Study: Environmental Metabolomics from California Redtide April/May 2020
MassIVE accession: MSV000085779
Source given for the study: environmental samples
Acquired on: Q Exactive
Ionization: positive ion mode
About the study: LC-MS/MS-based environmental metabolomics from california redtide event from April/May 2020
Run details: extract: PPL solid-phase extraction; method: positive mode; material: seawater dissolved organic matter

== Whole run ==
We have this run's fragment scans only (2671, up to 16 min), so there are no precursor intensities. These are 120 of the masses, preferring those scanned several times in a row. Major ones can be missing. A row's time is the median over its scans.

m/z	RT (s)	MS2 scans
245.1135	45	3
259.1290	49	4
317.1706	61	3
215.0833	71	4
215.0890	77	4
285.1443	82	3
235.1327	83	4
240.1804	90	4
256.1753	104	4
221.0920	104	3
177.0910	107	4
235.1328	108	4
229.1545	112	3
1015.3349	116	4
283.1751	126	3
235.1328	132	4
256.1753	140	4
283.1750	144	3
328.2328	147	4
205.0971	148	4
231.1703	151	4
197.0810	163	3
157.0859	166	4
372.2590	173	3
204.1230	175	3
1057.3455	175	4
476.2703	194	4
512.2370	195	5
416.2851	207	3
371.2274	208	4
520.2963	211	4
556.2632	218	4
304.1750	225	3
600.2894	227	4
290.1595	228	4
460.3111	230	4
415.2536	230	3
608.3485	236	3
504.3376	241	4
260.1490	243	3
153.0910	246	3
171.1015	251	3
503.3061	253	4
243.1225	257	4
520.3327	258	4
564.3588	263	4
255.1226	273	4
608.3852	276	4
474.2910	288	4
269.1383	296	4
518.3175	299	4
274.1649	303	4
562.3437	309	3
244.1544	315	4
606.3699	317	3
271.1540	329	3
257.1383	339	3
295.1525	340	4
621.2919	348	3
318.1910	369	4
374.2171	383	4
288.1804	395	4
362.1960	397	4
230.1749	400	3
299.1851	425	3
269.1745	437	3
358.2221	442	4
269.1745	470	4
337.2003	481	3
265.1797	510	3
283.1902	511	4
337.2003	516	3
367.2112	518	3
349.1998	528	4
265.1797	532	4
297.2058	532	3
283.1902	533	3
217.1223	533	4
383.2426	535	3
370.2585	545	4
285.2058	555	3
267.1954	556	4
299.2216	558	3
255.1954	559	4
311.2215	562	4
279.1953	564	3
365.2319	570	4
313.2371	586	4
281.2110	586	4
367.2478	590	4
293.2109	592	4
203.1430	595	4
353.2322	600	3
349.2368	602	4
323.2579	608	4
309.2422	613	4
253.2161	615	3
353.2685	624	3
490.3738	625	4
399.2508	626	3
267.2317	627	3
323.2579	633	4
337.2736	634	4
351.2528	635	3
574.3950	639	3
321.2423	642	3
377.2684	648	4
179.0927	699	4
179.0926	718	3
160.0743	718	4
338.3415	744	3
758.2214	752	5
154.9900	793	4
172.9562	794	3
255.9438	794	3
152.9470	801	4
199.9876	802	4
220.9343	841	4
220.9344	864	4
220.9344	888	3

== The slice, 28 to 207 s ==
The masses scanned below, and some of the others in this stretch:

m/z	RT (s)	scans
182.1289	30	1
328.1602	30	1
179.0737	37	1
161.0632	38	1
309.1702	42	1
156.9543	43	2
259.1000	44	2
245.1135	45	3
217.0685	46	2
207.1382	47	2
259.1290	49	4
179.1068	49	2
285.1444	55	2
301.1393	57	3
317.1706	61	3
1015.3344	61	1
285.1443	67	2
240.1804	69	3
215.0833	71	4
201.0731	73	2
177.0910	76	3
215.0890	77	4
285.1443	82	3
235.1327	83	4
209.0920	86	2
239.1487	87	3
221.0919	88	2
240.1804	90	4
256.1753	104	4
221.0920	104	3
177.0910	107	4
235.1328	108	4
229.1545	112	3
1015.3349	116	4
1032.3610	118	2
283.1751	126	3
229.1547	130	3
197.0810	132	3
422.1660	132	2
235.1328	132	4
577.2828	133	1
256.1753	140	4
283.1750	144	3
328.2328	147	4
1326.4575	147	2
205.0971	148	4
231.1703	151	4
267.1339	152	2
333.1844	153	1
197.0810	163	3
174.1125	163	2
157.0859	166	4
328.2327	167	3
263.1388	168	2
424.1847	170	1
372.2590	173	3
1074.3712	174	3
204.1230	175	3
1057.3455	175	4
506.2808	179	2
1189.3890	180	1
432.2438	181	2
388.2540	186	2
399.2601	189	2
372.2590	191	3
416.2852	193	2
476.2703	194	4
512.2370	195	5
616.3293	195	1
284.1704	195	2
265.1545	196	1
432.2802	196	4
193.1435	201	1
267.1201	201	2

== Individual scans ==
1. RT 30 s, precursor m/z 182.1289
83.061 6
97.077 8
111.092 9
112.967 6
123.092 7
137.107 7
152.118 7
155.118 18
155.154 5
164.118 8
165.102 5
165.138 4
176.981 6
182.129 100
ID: Ion C9H16N3O+, likely [M+H]+ of C9H15N3O; structure open.
Annotated peaks: 182.129 = precursor; 165.102 = C9H13N2O+; 164.118 = C9H14N3+; 155.118 = C8H15N2O+; 152.118 = C8H14N3+; 111.092 = C6H11N2+; 97.077 = C5H9N2+; 83.061 = C4H7N2+

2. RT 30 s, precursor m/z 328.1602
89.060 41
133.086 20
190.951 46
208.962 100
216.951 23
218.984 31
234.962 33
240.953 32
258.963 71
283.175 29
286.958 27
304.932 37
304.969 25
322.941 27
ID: Small ions: 89.060 C4H9O2+. Often a marker: 89.060 (polyethylene glycol unit); isomers are possible.

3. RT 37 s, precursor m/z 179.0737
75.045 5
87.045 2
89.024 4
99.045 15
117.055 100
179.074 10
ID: [M+H]+ of C7H14O3S; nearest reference C[S+](C)CCC(O)CC(=O)[O-], or a close isomer. (Organic acids and derivatives > Hydroxy acids and derivatives).
Annotated peaks: 179.074 = precursor; 117.055 = C5H9O3+; 99.045 = C5H7O2+; 89.024 = C3H5O3+; 87.045 = C4H7O2+; 75.045 = C3H7O2+

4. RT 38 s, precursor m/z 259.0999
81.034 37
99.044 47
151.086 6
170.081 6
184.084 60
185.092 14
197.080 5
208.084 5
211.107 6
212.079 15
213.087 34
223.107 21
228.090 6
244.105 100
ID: Small ions: 99.044 C5H7O2+, 81.034 C5H5O+.

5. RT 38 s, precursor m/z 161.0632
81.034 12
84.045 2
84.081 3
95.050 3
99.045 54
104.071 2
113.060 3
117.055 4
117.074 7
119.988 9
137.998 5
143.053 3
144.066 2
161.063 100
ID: Ion formula C7H13O2S+; adduct and structure open. This ion alone may not settle the call.
Annotated peaks: 161.063 = precursor; 143.053 = C7H11OS+; 117.074 = C6H13S+; 113.060 = C6H9O2+; 99.045 = C5H7O2+; 95.050 = C6H7O+; 81.034 = C5H5O+

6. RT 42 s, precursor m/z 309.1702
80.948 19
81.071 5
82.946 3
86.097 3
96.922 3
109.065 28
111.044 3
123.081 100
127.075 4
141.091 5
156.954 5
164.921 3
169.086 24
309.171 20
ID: Ion formula C17H25O5+; adduct and structure open.
Annotated peaks: 309.171 = precursor; 169.086 = C9H13O3+; 141.091 = C8H13O2+; 109.065 = C7H9O+; 81.071 = C6H9+

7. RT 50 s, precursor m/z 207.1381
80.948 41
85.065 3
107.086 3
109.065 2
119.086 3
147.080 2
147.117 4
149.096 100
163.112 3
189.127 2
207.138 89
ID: Ion formula C13H19O2+; adduct and structure open.

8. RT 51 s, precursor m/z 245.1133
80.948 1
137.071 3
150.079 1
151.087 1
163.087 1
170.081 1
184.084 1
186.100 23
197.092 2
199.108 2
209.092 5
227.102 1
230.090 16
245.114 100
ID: Ion formula C10H17N2O5+; adduct and structure open. Likely class: Carboxylic acids and derivatives.
Annotated peaks: 245.114 = precursor; 230.090 = C9H14N2O5+•; 227.102 = C10H15N2O4+; 209.092 = C10H13N2O3+; 199.108 = C9H15N2O3+; 197.092 = C9H13N2O3+; 151.087 = C8H11N2O+; 137.071 = C7H9N2O+

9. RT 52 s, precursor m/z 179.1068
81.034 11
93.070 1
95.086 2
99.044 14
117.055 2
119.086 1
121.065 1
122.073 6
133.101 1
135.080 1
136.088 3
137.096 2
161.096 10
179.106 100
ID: Ion formula C11H15O2+; adduct and structure open.
Annotated peaks: 179.106 = precursor; 161.096 = C11H13O+; 136.088 = C9H12O+•; 122.073 = C8H10O+•; 121.065 = C8H9O+; 119.086 = C9H11+; 99.044 = C5H7O2+; 95.086 = C7H11+; 93.070 = C7H9+; 81.034 = C5H5O+

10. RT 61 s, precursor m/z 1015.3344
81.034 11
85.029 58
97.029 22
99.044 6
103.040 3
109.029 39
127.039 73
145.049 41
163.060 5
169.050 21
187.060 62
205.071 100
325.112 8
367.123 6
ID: Best ion formula, uncertain: C38H63O31+. Likely class: Organooxygen compounds.
Annotated peaks: 205.071 = C8H13O6+; 187.060 = C8H11O5+; 169.050 = C8H9O4+; 163.060 = C6H11O5+; 145.049 = C6H9O4+; 127.039 = C6H7O3+; 109.029 = C6H5O2+; 99.044 = C5H7O2+; 97.029 = C5H5O2+; 85.029 = C4H5O2+; 81.034 = C5H5O+

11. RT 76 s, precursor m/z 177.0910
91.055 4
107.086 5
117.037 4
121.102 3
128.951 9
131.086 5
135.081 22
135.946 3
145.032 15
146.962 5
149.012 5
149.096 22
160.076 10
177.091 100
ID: Ion formula C11H13O2+; adduct and structure open.
Annotated peaks: 177.091 = precursor; 131.086 = C10H11+; 107.086 = C8H11+; 91.055 = C7H7+

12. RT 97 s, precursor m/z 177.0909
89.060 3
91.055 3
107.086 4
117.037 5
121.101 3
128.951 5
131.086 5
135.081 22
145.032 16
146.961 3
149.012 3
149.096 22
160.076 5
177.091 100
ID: Ion formula C11H13O2+; adduct and structure open.
Annotated peaks: 177.091 = precursor; 131.086 = C10H11+; 107.086 = C8H11+; 91.055 = C7H7+

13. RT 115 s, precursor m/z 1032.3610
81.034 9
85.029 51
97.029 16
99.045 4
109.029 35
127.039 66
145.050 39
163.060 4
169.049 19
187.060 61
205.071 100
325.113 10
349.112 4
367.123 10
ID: Ion C38H66NO31+, likely [M+NH4]+ of C38H62O31; structure open. Likely class: Organooxygen compounds.
Chance of each structure for C38H62O31 [M+NH4]+: 6-O-acetyl-alpha-cyclodextrin, CC(=O)OCC1OC2OC3C(CO)OC(OC4C(CO)OC(OC5C(CO)OC(OC6C(CO)OC(OC7C(CO)OC(OC1C(O)C2O)C(O)C7O)C(O)C6O)C(O)C5O)C(O)C4O)C(O)C3O (0.18); CC(=O)OC1C(O)C2OC(CO)C1OC1OC(CO)C(OC3OC(CO)C(OC4OC(CO)C(OC5OC(CO)C(OC6OC(CO)C(O2)C(O)C6O)C(O)C5O)C(O)C4O)C(O)C3O)C(O)C1O (0.06); other (0.76)
Annotated peaks: 205.071 = C8H13O6+; 187.060 = C8H11O5+; 169.049 = C8H9O4+; 163.060 = C6H11O5+; 145.050 = C6H9O4+; 127.039 = C6H7O3+; 109.029 = C6H5O2+; 99.045 = C5H7O2+; 97.029 = C5H5O2+; 85.029 = C4H5O2+; 81.034 = C5H5O+

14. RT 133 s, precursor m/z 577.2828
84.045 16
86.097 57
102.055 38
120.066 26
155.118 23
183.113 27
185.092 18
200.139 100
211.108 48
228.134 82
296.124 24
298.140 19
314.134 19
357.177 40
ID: Ion C23H41N6O11+, likely [M+H]+ of C23H40N6O11; structure open. Likely class: Carboxylic acids and derivatives.
Annotated peaks: 357.177 = C14H29O10+; 314.134 = C11H18N6O5+•; 298.140 = C13H20N3O5+; 296.124 = C13H18N3O5+; 228.134 = C10H18N3O3+; 211.108 = C10H15N2O3+; 200.139 = C9H18N3O2+; 185.092 = C8H13N2O3+; 183.113 = C9H15N2O2+; 155.118 = C8H15N2O+; 120.066 = C4H10NO3+; 102.055 = C4H8NO2+; 86.097 = C5H12N+; 84.045 = C4H6NO+

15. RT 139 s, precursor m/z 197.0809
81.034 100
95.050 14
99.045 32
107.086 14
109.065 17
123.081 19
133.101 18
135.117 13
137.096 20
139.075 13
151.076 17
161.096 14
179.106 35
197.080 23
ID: Ion formula C10H13O4+; adduct and structure open.
Annotated peaks: 197.080 = precursor; 151.076 = C9H11O2+; 139.075 = C8H11O2+; 109.065 = C7H9O+; 107.086 = C8H11+; 99.045 = C5H7O2+; 95.050 = C6H7O+; 81.034 = C5H5O+

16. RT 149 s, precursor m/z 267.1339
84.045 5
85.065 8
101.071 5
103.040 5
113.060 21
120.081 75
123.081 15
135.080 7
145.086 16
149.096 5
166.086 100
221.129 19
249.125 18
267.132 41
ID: Ion C13H19N2O4+, likely [M+H]+ of C13H18N2O4; structure open. Likely class: Carboxylic acids and derivatives.
Annotated peaks: 267.132 = precursor; 249.125 = C13H17N2O3+; 221.129 = C12H17N2O2+; 166.086 = C9H12NO2+; 145.086 = C7H13O3+; 120.081 = C8H10N+; 113.060 = C6H9O2+; 103.040 = C4H7O3+; 101.071 = C4H9N2O+; 85.065 = C5H9O+; 84.045 = C4H6NO+

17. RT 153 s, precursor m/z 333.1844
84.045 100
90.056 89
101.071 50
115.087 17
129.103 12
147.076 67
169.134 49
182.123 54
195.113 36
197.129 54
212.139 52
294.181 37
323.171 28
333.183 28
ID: Candidate ion formulas, none certain: C15H29N2O4S+ 0.27. Small ions: 169.134 C9H17N2O+, 147.076 C5H11N2O3+, 129.103 C6H13N2O+, 115.087 C5H11N2O+, 101.071 C4H9N2O+, 90.056 C3H8NO2+, 84.045 C4H6NO+. Often a marker: 84.045 (glutamate or glutamine fragment); isomers are possible.

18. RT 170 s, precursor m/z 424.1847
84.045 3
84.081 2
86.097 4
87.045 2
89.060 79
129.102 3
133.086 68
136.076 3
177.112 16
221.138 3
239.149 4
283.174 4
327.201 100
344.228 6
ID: Ion formula C14H34NO11S+; adduct and structure open. Likely class: Organic sulfuric acids and derivatives.
Annotated peaks: 239.149 = C10H23O6+; 177.112 = C8H17O4+; 89.060 = C4H9O2+

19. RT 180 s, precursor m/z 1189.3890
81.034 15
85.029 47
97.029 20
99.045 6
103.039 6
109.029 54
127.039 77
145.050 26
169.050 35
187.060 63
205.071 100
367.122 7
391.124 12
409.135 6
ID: Small ions: 127.039 C6H7O3+, 109.029 C6H5O2+, 103.039 C4H7O3+, 99.045 C5H7O2+, 97.029 C5H5O2+, 85.029 C4H5O2+, 81.034 C5H5O+.

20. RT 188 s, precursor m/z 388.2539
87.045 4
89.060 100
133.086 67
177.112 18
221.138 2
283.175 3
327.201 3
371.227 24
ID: [M+NH4]+ of C16H34O9; best candidate, uncertain: Octaethylene glycol, OCCOCCOCCOCCOCCOCCOCCOCCO. Likely class: Organooxygen compounds.
Chance of each structure for C16H34O9 [M+NH4]+: Octaethylene glycol, OCCOCCOCCOCCOCCOCCOCCOCCO (0.56); other (0.44)
Annotated peaks: 177.112 = C8H17O4+; 89.060 = C4H9O2+; 87.045 = C4H7O2+

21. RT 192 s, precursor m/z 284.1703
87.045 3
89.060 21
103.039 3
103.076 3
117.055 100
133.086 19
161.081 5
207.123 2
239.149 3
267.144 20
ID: [M+NH4]+ of C11H22O7; best candidate, uncertain: COC(=O)COCCOCCOCCOCCO. Likely class: Carboxylic acids and derivatives.
Chance of each structure for C11H22O7 [M+NH4]+: COC(=O)COCCOCCOCCOCCO (0.69); other (0.31)
Annotated peaks: 267.144 = C11H23O7+; 117.055 = C5H9O3+; 89.060 = C4H9O2+

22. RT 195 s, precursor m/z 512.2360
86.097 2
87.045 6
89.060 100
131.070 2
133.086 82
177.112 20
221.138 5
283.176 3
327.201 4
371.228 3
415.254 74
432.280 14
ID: [M+NH4]+ of C18H38O13S, probably O=S(=O)(O)OCCOCCOCCOCCOCCOCCOCCOCCOCCO. Likely class: Organic sulfuric acids and derivatives.
Chance of each structure for C18H38O13S [M+NH4]+: O=S(=O)(O)OCCOCCOCCOCCOCCOCCOCCOCCOCCO (0.72); other (0.28)
Annotated peaks: 415.254 = C18H39O10+; 221.138 = C10H21O5+; 177.112 = C8H17O4+; 89.060 = C4H9O2+; 87.045 = C4H7O2+

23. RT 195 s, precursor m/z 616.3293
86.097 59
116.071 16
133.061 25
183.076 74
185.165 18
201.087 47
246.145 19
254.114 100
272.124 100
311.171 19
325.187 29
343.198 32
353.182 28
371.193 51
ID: Small ions: 116.071 C5H10NO2+, 86.097 C5H12N+. Often a marker: 86.097 (leucine or isoleucine immonium); isomers are possible.

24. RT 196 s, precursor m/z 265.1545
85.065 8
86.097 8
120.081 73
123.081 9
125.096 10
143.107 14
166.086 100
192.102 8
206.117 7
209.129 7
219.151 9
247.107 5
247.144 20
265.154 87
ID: Ion C14H21N2O3+, likely [M+H]+ of C14H20N2O3; structure open. This scan alone may not settle the call.
Annotated peaks: 265.154 = precursor; 247.144 = C14H19N2O2+; 209.129 = C11H17N2O2+; 206.117 = C12H16NO2+; 192.102 = C11H14NO2+; 166.086 = C9H12NO2+; 143.107 = C8H15O2+; 125.096 = C8H13O+; 120.081 = C8H10N+; 86.097 = C5H12N+; 85.065 = C5H9O+

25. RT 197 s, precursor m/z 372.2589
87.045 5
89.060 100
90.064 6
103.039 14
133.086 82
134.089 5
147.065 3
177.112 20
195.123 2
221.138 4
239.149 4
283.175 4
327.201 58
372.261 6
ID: Ion C16H38NO8+, likely [M+NH4]+ of C16H34O8; structure open. Likely class: Organooxygen compounds.
Annotated peaks: 372.261 = precursor; 327.201 = C14H31O8+; 283.175 = C12H27O7+; 239.149 = C10H23O6+; 177.112 = C8H17O4+; 103.039 = C4H7O3+; 89.060 = C4H9O2+; 87.045 = C4H7O2+

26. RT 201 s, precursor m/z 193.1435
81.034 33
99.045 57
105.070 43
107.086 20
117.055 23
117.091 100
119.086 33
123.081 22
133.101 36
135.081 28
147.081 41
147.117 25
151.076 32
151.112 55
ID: Ion C9H21O4+, likely [M+H]+ of C9H20O4; structure open.

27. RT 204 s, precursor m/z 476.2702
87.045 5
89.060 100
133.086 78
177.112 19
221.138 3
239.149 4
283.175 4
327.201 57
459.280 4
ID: Ion C19H42NO12+, likely [M+NH4]+ of C19H38O12; structure open.
Chance of each structure for C19H38O12 [M+NH4]+: OCCOCCOCCOCCOCCOCCOCCOC1OCC(O)C(O)C1O (in silico) (0.14); OCCOCCOCCOCCOCCOCCOCCOC1OC(CO)C(O)C1O (in silico) (0.03); other (0.83)
Annotated peaks: 177.112 = C8H17O4+; 89.060 = C4H9O2+; 87.045 = C4H7O2+

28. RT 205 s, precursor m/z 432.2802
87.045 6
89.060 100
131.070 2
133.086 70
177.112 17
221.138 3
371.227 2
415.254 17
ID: [M+NH4]+ of C18H38O10; best candidate, uncertain: Nonaethylene glycol, OCCOCCOCCOCCOCCOCCOCCOCCOCCO. Likely class: Organooxygen compounds.
Chance of each structure for C18H38O10 [M+NH4]+: Nonaethylene glycol, OCCOCCOCCOCCOCCOCCOCCOCCOCCO (0.56); other (0.44)
Annotated peaks: 177.112 = C8H17O4+; 89.060 = C4H9O2+; 87.045 = C4H7O2+

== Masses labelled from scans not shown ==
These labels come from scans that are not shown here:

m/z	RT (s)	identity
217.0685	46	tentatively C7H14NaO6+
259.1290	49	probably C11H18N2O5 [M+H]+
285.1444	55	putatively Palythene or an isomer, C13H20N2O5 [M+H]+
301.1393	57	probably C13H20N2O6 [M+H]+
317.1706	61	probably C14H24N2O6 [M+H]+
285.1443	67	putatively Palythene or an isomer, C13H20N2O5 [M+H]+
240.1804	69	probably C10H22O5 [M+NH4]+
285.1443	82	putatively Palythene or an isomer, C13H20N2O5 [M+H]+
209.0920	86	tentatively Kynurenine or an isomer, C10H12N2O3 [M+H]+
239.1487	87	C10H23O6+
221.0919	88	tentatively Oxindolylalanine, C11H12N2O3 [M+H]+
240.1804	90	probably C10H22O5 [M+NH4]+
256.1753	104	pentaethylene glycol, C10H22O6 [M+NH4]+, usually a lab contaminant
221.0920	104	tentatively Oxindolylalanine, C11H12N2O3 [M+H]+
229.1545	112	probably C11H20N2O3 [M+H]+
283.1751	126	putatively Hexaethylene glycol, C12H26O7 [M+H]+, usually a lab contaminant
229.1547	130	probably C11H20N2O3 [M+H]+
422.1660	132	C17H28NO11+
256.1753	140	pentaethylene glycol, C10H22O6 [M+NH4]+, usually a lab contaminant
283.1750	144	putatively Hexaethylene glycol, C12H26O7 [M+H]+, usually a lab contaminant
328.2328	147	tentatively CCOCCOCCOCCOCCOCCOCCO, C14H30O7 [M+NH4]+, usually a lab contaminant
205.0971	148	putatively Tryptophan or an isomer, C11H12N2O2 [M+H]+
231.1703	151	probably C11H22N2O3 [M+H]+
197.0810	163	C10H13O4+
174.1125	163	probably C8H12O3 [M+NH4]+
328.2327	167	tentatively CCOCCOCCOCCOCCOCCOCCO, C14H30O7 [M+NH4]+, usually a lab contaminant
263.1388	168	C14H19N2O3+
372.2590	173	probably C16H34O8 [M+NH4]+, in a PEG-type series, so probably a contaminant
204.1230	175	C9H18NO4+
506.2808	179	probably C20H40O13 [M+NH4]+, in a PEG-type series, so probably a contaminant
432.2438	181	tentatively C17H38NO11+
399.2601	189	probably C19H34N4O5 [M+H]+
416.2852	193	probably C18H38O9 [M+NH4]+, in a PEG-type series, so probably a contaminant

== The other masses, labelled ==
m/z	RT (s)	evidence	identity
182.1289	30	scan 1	probably C9H15N3O [M+H]+
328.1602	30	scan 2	no label
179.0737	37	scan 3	tentatively C[S+](C)CCC(O)CC(=O)[O-] or an isomer, C7H14O3S [M+H]+
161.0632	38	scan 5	probably C7H13O2S+
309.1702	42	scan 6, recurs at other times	C17H25O5+ (perhaps background, or a peak's tail)
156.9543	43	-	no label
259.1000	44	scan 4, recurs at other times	no label (perhaps background, or a peak's tail)
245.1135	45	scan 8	C10H17N2O5+
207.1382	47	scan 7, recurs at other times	C13H19O2+ (perhaps background, or a peak's tail)
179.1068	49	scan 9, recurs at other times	C11H15O2+ (perhaps background, or a peak's tail)
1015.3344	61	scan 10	tentatively C38H63O31+
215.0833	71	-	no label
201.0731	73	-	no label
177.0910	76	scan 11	C11H13O2+
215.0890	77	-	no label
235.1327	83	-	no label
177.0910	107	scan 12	C11H13O2+
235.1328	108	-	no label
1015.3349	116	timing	probably [M+H]+ of the molecule that gives 1032.3610 (C38H62O31)
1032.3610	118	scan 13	probably C38H62O31 [M+NH4]+
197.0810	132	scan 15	C10H13O4+
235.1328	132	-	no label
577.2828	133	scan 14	probably C23H40N6O11 [M+H]+
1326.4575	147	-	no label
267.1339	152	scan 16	probably C13H18N2O4 [M+H]+
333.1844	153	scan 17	no label
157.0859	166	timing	probably [M+H]+ of the molecule that gives 174.1125 (C8H12O3)
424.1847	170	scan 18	C14H34NO11S+
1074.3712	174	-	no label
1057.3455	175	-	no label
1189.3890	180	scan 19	no label
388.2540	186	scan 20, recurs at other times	tentatively Octaethylene glycol, C16H34O9 [M+NH4]+, usually a lab contaminant (perhaps background, or a peak's tail)
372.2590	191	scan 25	probably C16H34O8 [M+NH4]+, in a PEG-type series, so probably a contaminant
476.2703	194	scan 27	probably C19H38O12 [M+NH4]+
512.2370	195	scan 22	likely O=S(=O)(O)OCCOCCOCCOCCOCCOCCOCCOCCOCCO, C18H38O13S [M+NH4]+, usually a lab contaminant
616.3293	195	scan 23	no label
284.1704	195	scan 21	tentatively COC(=O)COCCOCCOCCOCCO, C11H22O7 [M+NH4]+, usually a lab contaminant
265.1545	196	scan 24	probably C14H20N2O3 [M+H]+
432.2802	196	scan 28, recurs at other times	tentatively Nonaethylene glycol, C18H38O10 [M+NH4]+, usually a lab contaminant (perhaps background, or a peak's tail)
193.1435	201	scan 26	probably C9H20O4 [M+H]+
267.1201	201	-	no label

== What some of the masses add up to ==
- At 118 s, 2 masses probably come from one molecule, C38H62O31: 1032.3610 [M+NH4]+ and 1015.3349 [M+H]+.
- At 163 s, 2 masses probably come from one molecule, C8H12O3: 174.1125 [M+NH4]+ and 157.0859 [M+H]+.